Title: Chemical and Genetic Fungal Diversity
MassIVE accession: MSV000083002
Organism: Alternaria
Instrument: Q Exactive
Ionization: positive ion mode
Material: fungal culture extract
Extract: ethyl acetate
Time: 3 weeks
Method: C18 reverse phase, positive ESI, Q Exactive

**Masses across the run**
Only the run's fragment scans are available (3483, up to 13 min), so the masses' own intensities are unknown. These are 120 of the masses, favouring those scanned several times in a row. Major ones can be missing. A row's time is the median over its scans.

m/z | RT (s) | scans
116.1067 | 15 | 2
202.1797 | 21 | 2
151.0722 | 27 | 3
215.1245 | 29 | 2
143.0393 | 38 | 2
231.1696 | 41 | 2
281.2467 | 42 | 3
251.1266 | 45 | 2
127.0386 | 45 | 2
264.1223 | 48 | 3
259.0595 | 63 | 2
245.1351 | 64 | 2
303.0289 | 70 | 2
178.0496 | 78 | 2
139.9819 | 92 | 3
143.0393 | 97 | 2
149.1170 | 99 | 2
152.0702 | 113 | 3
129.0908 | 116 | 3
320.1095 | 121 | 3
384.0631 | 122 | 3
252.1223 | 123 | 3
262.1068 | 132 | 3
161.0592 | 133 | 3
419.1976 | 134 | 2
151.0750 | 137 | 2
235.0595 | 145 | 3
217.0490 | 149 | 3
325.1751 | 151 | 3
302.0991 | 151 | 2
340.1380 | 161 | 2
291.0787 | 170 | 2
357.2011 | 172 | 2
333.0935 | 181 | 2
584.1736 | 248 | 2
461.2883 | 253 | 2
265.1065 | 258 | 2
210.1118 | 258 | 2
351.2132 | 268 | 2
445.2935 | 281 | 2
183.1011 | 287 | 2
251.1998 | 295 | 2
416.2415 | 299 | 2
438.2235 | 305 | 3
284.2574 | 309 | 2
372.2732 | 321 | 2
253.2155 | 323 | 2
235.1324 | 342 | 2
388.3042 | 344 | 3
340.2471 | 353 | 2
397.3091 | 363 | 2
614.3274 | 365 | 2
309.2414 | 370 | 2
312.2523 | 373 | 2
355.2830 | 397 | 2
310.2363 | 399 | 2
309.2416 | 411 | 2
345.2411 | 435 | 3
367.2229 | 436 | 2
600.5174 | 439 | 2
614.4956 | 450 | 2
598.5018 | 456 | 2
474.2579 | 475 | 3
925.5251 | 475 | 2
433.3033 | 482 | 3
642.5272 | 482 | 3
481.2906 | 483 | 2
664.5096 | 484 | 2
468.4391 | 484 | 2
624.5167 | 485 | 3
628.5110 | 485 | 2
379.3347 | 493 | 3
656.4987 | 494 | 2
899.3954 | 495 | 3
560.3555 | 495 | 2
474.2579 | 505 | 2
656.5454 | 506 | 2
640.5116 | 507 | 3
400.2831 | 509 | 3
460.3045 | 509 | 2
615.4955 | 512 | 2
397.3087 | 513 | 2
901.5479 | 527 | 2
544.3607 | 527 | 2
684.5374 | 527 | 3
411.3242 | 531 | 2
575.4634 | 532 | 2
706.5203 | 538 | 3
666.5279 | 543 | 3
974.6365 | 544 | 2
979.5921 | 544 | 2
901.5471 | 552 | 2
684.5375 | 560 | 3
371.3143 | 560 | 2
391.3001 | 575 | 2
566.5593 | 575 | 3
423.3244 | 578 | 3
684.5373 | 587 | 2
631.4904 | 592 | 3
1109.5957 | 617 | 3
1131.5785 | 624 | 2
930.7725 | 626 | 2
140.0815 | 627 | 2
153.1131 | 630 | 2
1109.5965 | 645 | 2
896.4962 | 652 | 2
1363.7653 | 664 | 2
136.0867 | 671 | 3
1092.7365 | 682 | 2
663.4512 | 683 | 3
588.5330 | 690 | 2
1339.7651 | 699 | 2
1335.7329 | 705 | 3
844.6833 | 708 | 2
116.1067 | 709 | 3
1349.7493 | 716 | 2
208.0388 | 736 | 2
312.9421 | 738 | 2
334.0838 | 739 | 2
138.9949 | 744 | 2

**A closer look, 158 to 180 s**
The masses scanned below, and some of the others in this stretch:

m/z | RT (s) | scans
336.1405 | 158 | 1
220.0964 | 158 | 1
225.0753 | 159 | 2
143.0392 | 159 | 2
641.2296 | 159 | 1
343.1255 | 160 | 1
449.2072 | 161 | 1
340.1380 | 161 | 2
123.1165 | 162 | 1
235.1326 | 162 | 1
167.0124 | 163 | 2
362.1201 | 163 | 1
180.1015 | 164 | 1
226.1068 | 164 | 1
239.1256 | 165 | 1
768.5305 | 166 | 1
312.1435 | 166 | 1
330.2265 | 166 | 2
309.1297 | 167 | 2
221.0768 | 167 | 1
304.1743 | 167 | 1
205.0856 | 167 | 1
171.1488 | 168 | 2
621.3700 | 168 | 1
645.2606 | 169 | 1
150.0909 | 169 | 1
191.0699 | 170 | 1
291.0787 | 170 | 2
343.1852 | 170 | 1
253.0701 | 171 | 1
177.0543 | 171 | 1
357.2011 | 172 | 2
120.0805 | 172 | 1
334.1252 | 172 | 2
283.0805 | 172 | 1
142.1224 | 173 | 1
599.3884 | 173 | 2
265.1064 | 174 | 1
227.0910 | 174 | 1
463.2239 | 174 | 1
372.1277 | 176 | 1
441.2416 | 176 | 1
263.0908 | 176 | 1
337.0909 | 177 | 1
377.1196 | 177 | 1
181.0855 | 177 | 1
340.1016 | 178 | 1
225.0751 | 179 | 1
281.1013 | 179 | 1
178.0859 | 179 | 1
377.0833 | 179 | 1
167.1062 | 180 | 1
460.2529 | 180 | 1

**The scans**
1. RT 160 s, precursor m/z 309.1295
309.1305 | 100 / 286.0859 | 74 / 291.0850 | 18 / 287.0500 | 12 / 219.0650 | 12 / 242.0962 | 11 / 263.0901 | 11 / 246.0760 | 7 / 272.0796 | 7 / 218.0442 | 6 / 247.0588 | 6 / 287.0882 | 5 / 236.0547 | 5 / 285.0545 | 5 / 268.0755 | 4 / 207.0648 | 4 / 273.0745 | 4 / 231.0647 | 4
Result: Best ion formula, uncertain: C14H22NaO6+. This spectrum alone may not be enough to confirm it.

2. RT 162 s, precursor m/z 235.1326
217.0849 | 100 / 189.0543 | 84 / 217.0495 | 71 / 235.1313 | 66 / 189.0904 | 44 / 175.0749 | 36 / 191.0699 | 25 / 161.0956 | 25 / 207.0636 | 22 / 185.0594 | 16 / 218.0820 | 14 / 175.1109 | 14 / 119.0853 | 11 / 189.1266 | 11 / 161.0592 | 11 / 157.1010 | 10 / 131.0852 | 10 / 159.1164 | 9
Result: Ion formula C14H19O3+; adduct and structure open.

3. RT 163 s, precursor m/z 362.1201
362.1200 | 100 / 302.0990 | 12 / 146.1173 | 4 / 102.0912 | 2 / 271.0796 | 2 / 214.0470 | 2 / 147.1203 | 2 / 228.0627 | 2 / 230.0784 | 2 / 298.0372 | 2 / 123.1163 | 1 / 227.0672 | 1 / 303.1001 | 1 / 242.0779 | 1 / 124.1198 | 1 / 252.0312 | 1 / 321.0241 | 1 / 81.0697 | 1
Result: Best ion formula, uncertain: C16H21NNaO7+. Estimated probability 0.61.
Peaks: 81.0697 = C6H9+; 102.0912 = C5H12NO+; 123.1163 = C9H15+; 146.1173 = C7H16NO2+; 214.0470 = C10H9NNaO3+; 227.0672 = C12H12NaO3+; 228.0627 = C11H11NNaO3+; 230.0784 = C11H13NNaO3+; 242.0779 = C12H13NNaO3+; 271.0796 = C12H15O7+ loss of C4H6NNa; 302.0990 = C14H17NNaO5+ loss of C2H4O2; 362.1200 = C16H21NNaO7+ precursor

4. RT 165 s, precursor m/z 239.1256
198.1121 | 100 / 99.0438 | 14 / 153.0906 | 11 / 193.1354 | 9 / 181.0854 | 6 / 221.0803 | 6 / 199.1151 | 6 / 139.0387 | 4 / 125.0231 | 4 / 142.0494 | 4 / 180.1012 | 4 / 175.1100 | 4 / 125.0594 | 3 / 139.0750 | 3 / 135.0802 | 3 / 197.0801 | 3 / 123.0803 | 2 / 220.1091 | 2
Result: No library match. No formula scored well. Small ions: 153.0906 C9H13O2+, 99.0438 C5H7O2+.

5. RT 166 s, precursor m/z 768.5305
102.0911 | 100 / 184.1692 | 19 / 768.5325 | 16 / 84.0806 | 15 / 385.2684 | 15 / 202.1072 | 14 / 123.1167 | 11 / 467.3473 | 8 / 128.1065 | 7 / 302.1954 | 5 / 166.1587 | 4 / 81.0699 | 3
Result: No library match. No formula scored well. Small ions: 128.1065 C7H14NO+, 123.1167 C9H15+, 102.0911 C5H12NO+, 84.0806 C5H10N+. Possible markers: 84.0806 (lysine or pipecolate immonium).

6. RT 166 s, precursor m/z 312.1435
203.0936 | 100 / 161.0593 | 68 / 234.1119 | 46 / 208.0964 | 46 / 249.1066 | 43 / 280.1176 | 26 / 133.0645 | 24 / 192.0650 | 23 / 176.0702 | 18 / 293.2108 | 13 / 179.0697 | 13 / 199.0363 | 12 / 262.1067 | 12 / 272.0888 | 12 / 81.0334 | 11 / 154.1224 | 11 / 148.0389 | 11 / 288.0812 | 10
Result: Tentatively Spirostaphylotrichin X, CCC=C1C=CC(=O)C(O)C12C(=O)N(OC)C(C)(OC)C2O or a related isomer (C15H21NO6, [M+H]+). Estimated probability 0.50.
Peaks: 81.0334 = C5H5O+; 133.0645 = C9H9O+; 148.0389 = C8H6NO2+; 154.1224 = C9H16NO+; 161.0593 = C10H9O2+; 176.0702 = C10H10NO2+; 179.0697 = C10H11O3+; 192.0650 = C10H10NO3+; 203.0936 = C12H13NO2+•; 208.0964 = C11H14NO3+; 234.1119 = C13H16NO3+ loss of C2H6O3; 262.1067 = C14H16NO4+; 280.1176 = C14H18NO5+ loss of CH4O
Candidates for C15H21NO6 [M+H]+, with the chance of each: 0.35 Spirostaphylotrichin X, CCC=C1C=CC(=O)C(O)C12C(=O)N(OC)C(C)(OC)C2O; 0.65 none of these

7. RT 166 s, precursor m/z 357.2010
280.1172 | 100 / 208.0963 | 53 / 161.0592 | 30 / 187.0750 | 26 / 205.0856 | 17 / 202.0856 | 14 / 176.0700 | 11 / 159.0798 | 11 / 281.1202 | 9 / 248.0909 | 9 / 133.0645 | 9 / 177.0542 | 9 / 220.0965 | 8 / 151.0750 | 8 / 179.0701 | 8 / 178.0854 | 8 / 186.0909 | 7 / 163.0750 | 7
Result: Best ion formula, uncertain: C17H29N2O6+. Estimated probability 0.58.
Peaks: 133.0645 = C9H9O+; 151.0750 = C9H11O2+; 159.0798 = C11H11O+; 161.0592 = C10H9O2+; 163.0750 = C10H11O2+; 176.0700 = C10H10NO2+; 177.0542 = C10H9O3+; 178.0854 = C10H12NO2+; 179.0701 = C10H11O3+; 186.0909 = C12H12NO+; 187.0750 = C12H11O2+; 208.0963 = C11H14NO3+; 280.1172 = C14H18NO5+

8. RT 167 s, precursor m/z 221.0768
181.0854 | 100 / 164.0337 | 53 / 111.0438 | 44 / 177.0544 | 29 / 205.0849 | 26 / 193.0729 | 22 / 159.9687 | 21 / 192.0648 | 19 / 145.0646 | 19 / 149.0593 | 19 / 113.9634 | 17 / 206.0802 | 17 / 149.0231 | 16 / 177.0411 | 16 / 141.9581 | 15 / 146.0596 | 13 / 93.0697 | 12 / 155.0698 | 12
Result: Best ion formula, uncertain: C10H14NaO4+. A better scan would help confirm this.

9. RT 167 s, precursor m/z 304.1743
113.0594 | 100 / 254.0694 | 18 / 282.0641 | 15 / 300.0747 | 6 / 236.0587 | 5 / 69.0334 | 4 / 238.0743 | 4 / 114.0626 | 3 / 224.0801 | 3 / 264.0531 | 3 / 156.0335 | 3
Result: [M+NH4]+ of C14H22O6; best candidate, uncertain: C=C(C)C(=O)OCCOCCOCCOC(=O)C(=C)C. Estimated probability 0.64.
Peaks: 69.0334 = C4H5O+; 113.0594 = C6H9O2+
Candidates for C14H22O6 [M+NH4]+, with the chance of each: 0.64 C=C(C)C(=O)OCCOCCOCCOC(=O)C(=C)C; 0.36 none of these

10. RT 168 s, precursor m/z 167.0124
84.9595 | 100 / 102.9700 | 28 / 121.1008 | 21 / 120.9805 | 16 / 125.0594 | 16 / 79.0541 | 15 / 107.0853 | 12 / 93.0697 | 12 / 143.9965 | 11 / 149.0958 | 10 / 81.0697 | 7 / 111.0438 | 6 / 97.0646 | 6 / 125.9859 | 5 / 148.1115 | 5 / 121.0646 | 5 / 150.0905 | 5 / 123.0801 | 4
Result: Reads as calcium adduct ion (CaC5H7N2O2+). A better scan would help confirm this. Estimated probability 0.87.

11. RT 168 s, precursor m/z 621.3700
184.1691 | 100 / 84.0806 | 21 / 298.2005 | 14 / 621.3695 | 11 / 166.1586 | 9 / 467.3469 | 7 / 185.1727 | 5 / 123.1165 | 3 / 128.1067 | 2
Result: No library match. No formula scored well. Small ions: 166.1586 C11H20N+, 84.0806 C5H10N+. Possible markers: 84.0806 (lysine or pipecolate immonium).

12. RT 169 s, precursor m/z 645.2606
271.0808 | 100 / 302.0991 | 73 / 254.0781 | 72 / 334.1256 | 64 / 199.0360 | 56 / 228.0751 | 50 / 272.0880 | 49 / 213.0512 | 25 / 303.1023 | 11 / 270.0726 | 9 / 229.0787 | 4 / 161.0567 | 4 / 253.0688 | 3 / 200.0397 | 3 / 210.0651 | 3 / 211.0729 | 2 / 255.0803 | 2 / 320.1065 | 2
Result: Elutes with scan 6, and the two masses fit one molecule, C15H21NO6, as [M+H]+ there and [2M+Na]+ here. [2M+Na]+ of C15H21NO6; best candidate, uncertain: Spirostaphylotrichin X, CCC=C1C=CC(=O)C(O)C12C(=O)N(OC)C(C)(OC)C2O. This ion alone may not settle the call. Estimated probability 0.66.
Peaks: 199.0360 = C10H8NaO3+; 213.0512 = C11H10NaO3+; 228.0751 = C12H13NaO3+•; 254.0781 = C13H13NNaO3+; 270.0726 = C13H13NNaO4+; 271.0808 = C12H15O7+; 272.0880 = C13H15NNaO4+; 302.0991 = C14H17NNaO5+; 334.1256 = C15H21NNaO6+

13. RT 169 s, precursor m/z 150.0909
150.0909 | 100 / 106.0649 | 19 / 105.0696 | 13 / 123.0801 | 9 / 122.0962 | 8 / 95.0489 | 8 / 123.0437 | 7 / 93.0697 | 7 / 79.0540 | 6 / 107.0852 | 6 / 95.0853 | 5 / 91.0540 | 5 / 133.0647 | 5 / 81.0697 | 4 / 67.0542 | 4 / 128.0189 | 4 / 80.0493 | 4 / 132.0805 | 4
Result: Ion formula C9H12NO+; adduct and structure open. Estimated probability 0.99.
Peaks: 67.0542 = C5H7+ loss of C4H5NO; 79.0540 = C6H7+ loss of C3H5NO; 80.0493 = C5H6N+ loss of C4H6O; 81.0697 = C6H9+ loss of C3H3NO; 91.0540 = C7H7+ loss of C2H5NO; 93.0697 = C7H9+ loss of C2H3NO; 95.0489 = C6H7O+ loss of C3H5N; 95.0853 = C7H11+ loss of C2HNO; 105.0696 = C8H9+ loss of CH3NO; 106.0649 = C7H8N+ loss of C2H4O; 107.0852 = C8H11+ loss of HNCO; 122.0962 = C8H12N+ loss of CO; 123.0801 = C8H11O+ loss of HCN; 132.0805 = C9H10N+ loss of H2O; 133.0647 = C9H9O+ loss of NH3; 150.0909 = C9H12NO+ precursor

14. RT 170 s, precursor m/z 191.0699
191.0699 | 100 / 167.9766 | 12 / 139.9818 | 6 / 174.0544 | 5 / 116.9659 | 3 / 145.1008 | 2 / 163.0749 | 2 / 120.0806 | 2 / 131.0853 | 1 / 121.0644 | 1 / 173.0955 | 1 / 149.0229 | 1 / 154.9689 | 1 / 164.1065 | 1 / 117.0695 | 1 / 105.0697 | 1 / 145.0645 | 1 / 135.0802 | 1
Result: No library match. No formula scored well. Neutral losses: CO to 163.0749. Small ions: 135.0802 C9H11O+, 131.0853 C10H11+, 121.0644 C8H9O+, 117.0695 C9H9+, 105.0697 C8H9+.

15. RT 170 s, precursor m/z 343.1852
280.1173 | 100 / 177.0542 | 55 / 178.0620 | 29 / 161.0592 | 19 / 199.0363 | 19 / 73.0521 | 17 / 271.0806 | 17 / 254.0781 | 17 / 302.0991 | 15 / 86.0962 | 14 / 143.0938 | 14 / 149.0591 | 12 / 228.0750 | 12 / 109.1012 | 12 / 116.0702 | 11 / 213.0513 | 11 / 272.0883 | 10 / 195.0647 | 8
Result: Reads as calcium adduct ion (CaC10H31N4O6+). Estimated probability 0.53.

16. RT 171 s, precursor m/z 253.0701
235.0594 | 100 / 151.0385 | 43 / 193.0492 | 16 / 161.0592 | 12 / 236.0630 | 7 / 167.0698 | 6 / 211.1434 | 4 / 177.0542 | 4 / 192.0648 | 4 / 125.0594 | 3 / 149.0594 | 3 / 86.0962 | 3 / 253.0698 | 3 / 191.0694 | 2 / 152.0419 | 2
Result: Ion C12H13O6+, likely [M+H]+ of C12H12O6; structure open. Estimated probability 0.99.
Peaks: 151.0385 = C8H7O3+; 161.0592 = C10H9O2+ loss of C2H4O4; 167.0698 = C9H11O3+ loss of C3H2O3; 193.0492 = C10H9O4+ loss of C2H4O2; 235.0594 = C12H11O5+ loss of H2O; 253.0698 = C12H13O6+ precursor
Candidates for C12H12O6 [M+H]+, with the chance of each: 0.10 Cc1cc(O)cc2c1C(=O)CC(O)(CC(=O)O)O2 (in silico); 0.06 5-(2,4-dihydroxy-6-methylphenyl)-3,5-dioxopentanoic acid, Cc1cc(O)cc(O)c1C(=O)CC(=O)CC(=O)O; 0.06 CC1(O)CC(=O)c2c(CC(=O)O)cc(O)cc2O1 (in silico); 0.78 none of these

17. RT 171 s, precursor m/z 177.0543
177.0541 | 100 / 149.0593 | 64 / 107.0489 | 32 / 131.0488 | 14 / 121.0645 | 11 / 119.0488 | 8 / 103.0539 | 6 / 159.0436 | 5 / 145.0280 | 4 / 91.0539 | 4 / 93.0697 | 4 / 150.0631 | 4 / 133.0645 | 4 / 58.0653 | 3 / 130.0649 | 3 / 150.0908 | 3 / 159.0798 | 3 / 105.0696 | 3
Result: Ion formula C10H9O3+; adduct and structure open. Estimated probability 1.00.
Peaks: 91.0539 = C7H7+ loss of C3H2O3; 93.0697 = C7H9+ loss of C3O3; 103.0539 = C8H7+ loss of C2H2O3; 105.0696 = C8H9+ loss of C2O3; 107.0489 = C7H7O+ loss of C3H2O2; 119.0488 = C8H7O+ loss of C2H2O2; 121.0645 = C8H9O+ loss of C2O2; 131.0488 = C9H7O+ loss of CH2O2; 133.0645 = C9H9O+ loss of CO2; 145.0280 = C9H5O2+ loss of CH4O; 149.0593 = C9H9O2+ loss of CO; 159.0436 = C10H7O2+ loss of H2O; 177.0541 = C10H9O3+ precursor

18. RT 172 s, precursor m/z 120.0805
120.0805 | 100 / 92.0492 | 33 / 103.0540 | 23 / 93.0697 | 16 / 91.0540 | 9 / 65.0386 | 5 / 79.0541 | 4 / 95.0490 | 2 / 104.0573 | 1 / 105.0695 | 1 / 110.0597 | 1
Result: Ion formula C8H10N+; adduct and structure open. Possibly formed in the source. Estimated probability 1.00.
Peaks: 65.0386 = C5H5+ loss of C3H5N; 79.0541 = C6H7+ loss of C2H3N; 91.0540 = C7H7+ loss of CH3N; 92.0492 = C6H6N+ loss of C2H4; 93.0697 = C7H9+ loss of HCN; 103.0540 = C8H7+ loss of NH3; 120.0805 = C8H10N+ precursor

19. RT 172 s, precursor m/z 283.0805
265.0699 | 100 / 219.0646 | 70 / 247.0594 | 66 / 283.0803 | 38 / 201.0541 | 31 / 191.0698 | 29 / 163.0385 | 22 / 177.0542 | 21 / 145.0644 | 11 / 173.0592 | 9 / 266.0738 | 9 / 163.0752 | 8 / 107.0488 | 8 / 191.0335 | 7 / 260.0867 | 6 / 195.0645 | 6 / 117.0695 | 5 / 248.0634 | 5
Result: Ion C13H15O7+, likely [M+H]+ of C13H14O7; structure open. Estimated probability 0.94.
Peaks: 107.0488 = C7H7O+; 117.0695 = C9H9+; 145.0644 = C10H9O+; 163.0385 = C9H7O3+; 163.0752 = C10H11O2+; 173.0592 = C11H9O2+; 177.0542 = C10H9O3+; 191.0335 = C10H7O4+ loss of C3H8O3; 191.0698 = C11H11O3+ loss of C2H4O4; 195.0645 = C10H11O4+ loss of C3H4O3; 201.0541 = C12H9O3+; 219.0646 = C12H11O4+ loss of CH2O2 + H2O; 247.0594 = C13H11O5+ loss of 2 H2O; 265.0699 = C13H13O6+ loss of H2O; 283.0803 = C13H15O7+ precursor

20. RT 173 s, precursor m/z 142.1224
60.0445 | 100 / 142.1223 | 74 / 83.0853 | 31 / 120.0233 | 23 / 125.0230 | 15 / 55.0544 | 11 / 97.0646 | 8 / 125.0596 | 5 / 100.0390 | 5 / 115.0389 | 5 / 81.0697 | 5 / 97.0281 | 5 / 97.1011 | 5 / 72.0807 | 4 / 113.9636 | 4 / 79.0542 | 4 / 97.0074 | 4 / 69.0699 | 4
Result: Ion C8H16NO+, likely [M+H]+ of C8H15NO; structure open. Estimated probability 0.91.
Peaks: 55.0544 = C4H7+ loss of C4H9NO; 60.0445 = C2H6NO+ loss of C6H10; 72.0807 = C4H10N+ loss of C4H6O; 79.0542 = C6H7+; 81.0697 = C6H9+ loss of C2H7NO; 83.0853 = C6H11+ loss of C2H5NO; 97.0646 = C6H9O+ loss of C2H7N; 97.1011 = C7H13+ loss of CH3NO; 142.1223 = C8H16NO+ precursor
Candidates for C8H15NO [M+H]+, with the chance of each: 0.47 N-Cyclohexylacetamide, CC(=O)NC1CCCCC1; 0.53 none of these

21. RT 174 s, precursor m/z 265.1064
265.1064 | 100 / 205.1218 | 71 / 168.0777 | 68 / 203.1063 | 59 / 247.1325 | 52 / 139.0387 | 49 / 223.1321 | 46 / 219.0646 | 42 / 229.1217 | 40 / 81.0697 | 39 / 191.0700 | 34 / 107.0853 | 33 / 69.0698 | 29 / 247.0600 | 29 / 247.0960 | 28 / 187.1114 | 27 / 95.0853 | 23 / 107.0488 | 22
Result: Ion formula C14H17O5+; adduct and structure open. Estimated probability 0.97.
Peaks: 69.0698 = C5H9+; 81.0697 = C6H9+; 95.0853 = C7H11+; 107.0488 = C7H7O+; 107.0853 = C8H11+; 139.0387 = C7H7O3+; 168.0777 = C9H12O3+•; 187.1114 = C13H15O+ loss of CH2O4; 191.0700 = C11H11O3+ loss of C3H6O2; 203.1063 = C13H15O2+ loss of CH2O3; 219.0646 = C12H11O4+ loss of C2H6O; 247.0960 = C14H15O4+ loss of H2O; 265.1064 = C14H17O5+ precursor

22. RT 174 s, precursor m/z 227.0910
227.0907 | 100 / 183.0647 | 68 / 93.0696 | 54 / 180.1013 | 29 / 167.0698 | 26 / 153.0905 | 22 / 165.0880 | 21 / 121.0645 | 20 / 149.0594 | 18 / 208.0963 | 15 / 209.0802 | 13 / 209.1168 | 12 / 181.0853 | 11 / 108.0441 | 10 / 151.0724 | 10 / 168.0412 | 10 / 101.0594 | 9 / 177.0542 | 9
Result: Ion C11H15O5+, likely [M+H]+ of C11H14O5; structure open. Estimated probability 0.97.
Peaks: 93.0696 = C7H9+; 101.0594 = C5H9O2+; 121.0645 = C8H9O+; 149.0594 = C9H9O2+ loss of C2H6O3; 153.0905 = C9H13O2+ loss of C2H2O3; 167.0698 = C9H11O3+ loss of C2H4O2; 168.0412 = C8H8O4+•; 177.0542 = C10H9O3+; 181.0853 = C10H13O3+ loss of CH2O2; 183.0647 = C9H11O4+ loss of C2H4O; 209.0802 = C11H13O4+ loss of H2O; 227.0907 = C11H15O5+ precursor
Candidates for C11H14O5 [M+H]+, with the chance of each: 0.07 Isochlamydosporol, COc1cc(=O)oc2c1C(O)OC(C)C2C; 0.03 COC1=C(O)C(=O)C(C)=C(CC(C)O)C1=O (in silico); 0.90 none of these

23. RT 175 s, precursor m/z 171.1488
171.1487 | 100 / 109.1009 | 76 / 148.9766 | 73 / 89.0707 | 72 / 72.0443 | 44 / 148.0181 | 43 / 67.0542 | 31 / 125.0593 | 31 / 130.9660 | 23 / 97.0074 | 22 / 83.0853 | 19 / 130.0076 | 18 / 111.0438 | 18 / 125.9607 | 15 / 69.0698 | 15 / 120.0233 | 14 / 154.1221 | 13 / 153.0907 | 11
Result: Tentatively 3-Cyclohexyl-1,1-dimethylurea, CN(C)C(=O)NC1CCCCC1 or a related isomer (C9H18N2O, [M+H]+). Estimated probability 0.55.
Peaks: 67.0542 = C5H7+; 69.0698 = C5H9+; 72.0443 = C3H6NO+ loss of C6H13N; 83.0853 = C6H11+ loss of C3H8N2O; 89.0707 = C3H9N2O+ loss of C6H10; 109.1009 = C8H13+ loss of CH6N2O; 154.1221 = C9H16NO+ loss of NH3; 171.1487 = C9H19N2O+ precursor
Candidates for C9H18N2O [M+H]+, with the chance of each: 0.47 3-Cyclohexyl-1,1-dimethylurea, CN(C)C(=O)NC1CCCCC1; 0.53 none of these

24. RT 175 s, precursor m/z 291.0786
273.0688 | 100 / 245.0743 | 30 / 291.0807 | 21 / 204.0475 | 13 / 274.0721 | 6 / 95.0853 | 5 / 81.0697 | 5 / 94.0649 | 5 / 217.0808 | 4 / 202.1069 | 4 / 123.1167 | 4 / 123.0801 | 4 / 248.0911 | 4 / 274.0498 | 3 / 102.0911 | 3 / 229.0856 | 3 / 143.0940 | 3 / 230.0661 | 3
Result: Ion formula C14H15N2O3S+; adduct and structure open. Estimated probability 0.95.
Peaks: 81.0697 = C6H9+; 94.0649 = C6H8N+; 95.0853 = C7H11+; 204.0475 = C11H10NOS+ loss of C3H5NO2; 245.0743 = C13H13N2OS+ loss of CH2O2; 273.0688 = C14H13N2O2S+ loss of H2O; 291.0807 = C14H15N2O3S+ precursor

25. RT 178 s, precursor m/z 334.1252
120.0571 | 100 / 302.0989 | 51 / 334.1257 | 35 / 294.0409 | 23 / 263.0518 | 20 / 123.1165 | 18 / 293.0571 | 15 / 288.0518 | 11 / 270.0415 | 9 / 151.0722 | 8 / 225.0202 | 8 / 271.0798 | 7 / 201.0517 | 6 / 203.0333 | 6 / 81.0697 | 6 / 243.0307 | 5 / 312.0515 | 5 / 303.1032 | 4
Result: Ion C15H21NNaO6+, likely [M+Na]+ of C15H21NO6; structure open. Estimated probability 0.80.
Peaks: 81.0697 = C6H9+; 120.0571 = C8H8O+•; 123.1165 = C9H15+; 151.0722 = C7H12NaO2+; 201.0517 = C10H10NaO3+; 263.0518 = C11H12NaO6+ loss of C4H9N; 302.0989 = C14H17NNaO5+ loss of CH4O; 334.1257 = C15H21NNaO6+ precursor
Candidates for C15H21NO6 [M+Na]+, with the chance of each: 0.31 Spirostaphylotrichin X, CCC=C1C=CC(=O)C(O)C12C(=O)N(OC)C(C)(OC)C2O; 0.05 COCOc1cc(O)c(C(=O)C=CN(C)C)c(OCOC)c1; 0.64 none of these

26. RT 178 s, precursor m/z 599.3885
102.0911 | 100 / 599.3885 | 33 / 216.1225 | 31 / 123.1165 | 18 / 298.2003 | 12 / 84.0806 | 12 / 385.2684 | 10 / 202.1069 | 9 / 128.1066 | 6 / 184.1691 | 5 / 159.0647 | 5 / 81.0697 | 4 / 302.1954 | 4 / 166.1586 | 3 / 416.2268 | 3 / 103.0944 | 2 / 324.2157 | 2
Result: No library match. Tentative formulas, best first: C31H55N2O9+, score 0.65. If C31H55N2O9+: assigned product ions: 385.2684 C20H37N2O5+, 298.2003 C16H28NO4+, 216.1225 C10H18NO4+, 202.1069 C9H16NO4+, 184.1691 C11H22NO+, 159.0647 C7H11O4+, 128.1066 C7H14NO+, 123.1165 C9H15+, 102.0911 C5H12NO+, 84.0806 C5H10N+, 81.0697 C6H9+.

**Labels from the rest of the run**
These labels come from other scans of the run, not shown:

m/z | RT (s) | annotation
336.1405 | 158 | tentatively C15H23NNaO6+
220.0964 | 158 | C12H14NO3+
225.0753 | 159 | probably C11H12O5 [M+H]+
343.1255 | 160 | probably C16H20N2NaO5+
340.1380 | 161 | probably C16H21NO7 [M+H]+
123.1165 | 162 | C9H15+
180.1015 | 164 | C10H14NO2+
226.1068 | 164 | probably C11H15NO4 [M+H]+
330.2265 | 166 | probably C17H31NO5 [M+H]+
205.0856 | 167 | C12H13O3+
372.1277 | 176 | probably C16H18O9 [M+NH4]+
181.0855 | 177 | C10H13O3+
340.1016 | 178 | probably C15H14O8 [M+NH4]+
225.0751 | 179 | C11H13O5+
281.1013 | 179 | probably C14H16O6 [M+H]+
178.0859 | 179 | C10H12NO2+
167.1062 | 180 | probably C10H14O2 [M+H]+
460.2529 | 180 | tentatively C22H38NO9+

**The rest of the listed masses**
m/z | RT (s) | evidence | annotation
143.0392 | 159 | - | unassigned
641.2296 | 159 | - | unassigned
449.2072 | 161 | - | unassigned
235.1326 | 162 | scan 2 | probably C14H19O3+
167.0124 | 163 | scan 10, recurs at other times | probably a calcium adduct ion (perhaps background, or a peak's tail)
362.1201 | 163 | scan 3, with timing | probably [M+Na]+ of the molecule that gives 340.1380 (C16H21NO7)
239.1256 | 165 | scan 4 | unassigned
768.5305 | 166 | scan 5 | unassigned
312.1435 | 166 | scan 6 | tentatively Spirostaphylotrichin X or an isomer, C15H21NO6 [M+H]+
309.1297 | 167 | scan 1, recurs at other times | tentatively C14H22NaO6+ (perhaps background, or a peak's tail)
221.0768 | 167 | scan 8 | tentatively C10H14NaO4+
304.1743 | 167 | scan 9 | tentatively C=C(C)C(=O)OCCOCCOCCOC(=O)C(=C)C, C14H22O6 [M+NH4]+, usually a lab contaminant
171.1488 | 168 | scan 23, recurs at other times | tentatively 3-Cyclohexyl-1,1-dimethylurea or an isomer, C9H18N2O [M+H]+ (perhaps background, or a peak's tail)
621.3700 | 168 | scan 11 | unassigned
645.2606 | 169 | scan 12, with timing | probably [2M+Na]+ of the molecule that gives 312.1435 (tentatively Spirostaphylotrichin X or an isomer)
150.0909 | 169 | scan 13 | C9H12NO+
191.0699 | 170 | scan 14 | unassigned
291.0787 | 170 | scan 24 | C14H15N2O3S+
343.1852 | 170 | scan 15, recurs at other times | probably a calcium adduct ion (perhaps background, or a peak's tail)
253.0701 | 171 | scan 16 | probably C12H12O6 [M+H]+
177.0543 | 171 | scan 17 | C10H9O3+
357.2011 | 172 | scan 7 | tentatively C17H29N2O6+
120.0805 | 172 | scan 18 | C8H10N+
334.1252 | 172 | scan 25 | probably C15H21NO6 [M+Na]+
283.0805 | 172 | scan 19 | probably C13H14O7 [M+H]+
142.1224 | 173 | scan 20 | probably C8H15NO [M+H]+
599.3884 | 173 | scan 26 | unassigned
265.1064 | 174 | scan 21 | C14H17O5+
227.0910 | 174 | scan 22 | probably C11H14O5 [M+H]+
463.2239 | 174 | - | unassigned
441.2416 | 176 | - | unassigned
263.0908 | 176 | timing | probably [M+H-H2O]+ of the molecule that gives 281.1013 (C14H16O6)
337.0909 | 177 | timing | probably [M+H-H2O]+ of the molecule that gives 372.1277 (C16H18O9)
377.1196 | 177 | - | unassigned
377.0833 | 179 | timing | probably [M+Na]+ of the molecule that gives 372.1277 (C16H18O9)

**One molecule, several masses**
- At 161 s, 2 masses probably come from one molecule, C16H21NO7: 340.1380 [M+H]+ and 362.1201 [M+Na]+.
- At 166 s, 2 masses probably come from one molecule, tentatively Spirostaphylotrichin X or an isomer (C15H21NO6): 312.1435 [M+H]+ and 645.2606 [2M+Na]+.
- At 176 s, 3 masses probably come from one molecule, C16H18O9: 372.1277 [M+NH4]+, 377.0833 [M+Na]+ and 337.0909 [M+H-H2O]+.
- At 179 s, 2 masses probably come from one molecule, C14H16O6: 281.1013 [M+H]+ and 263.0908 [M+H-H2O]+.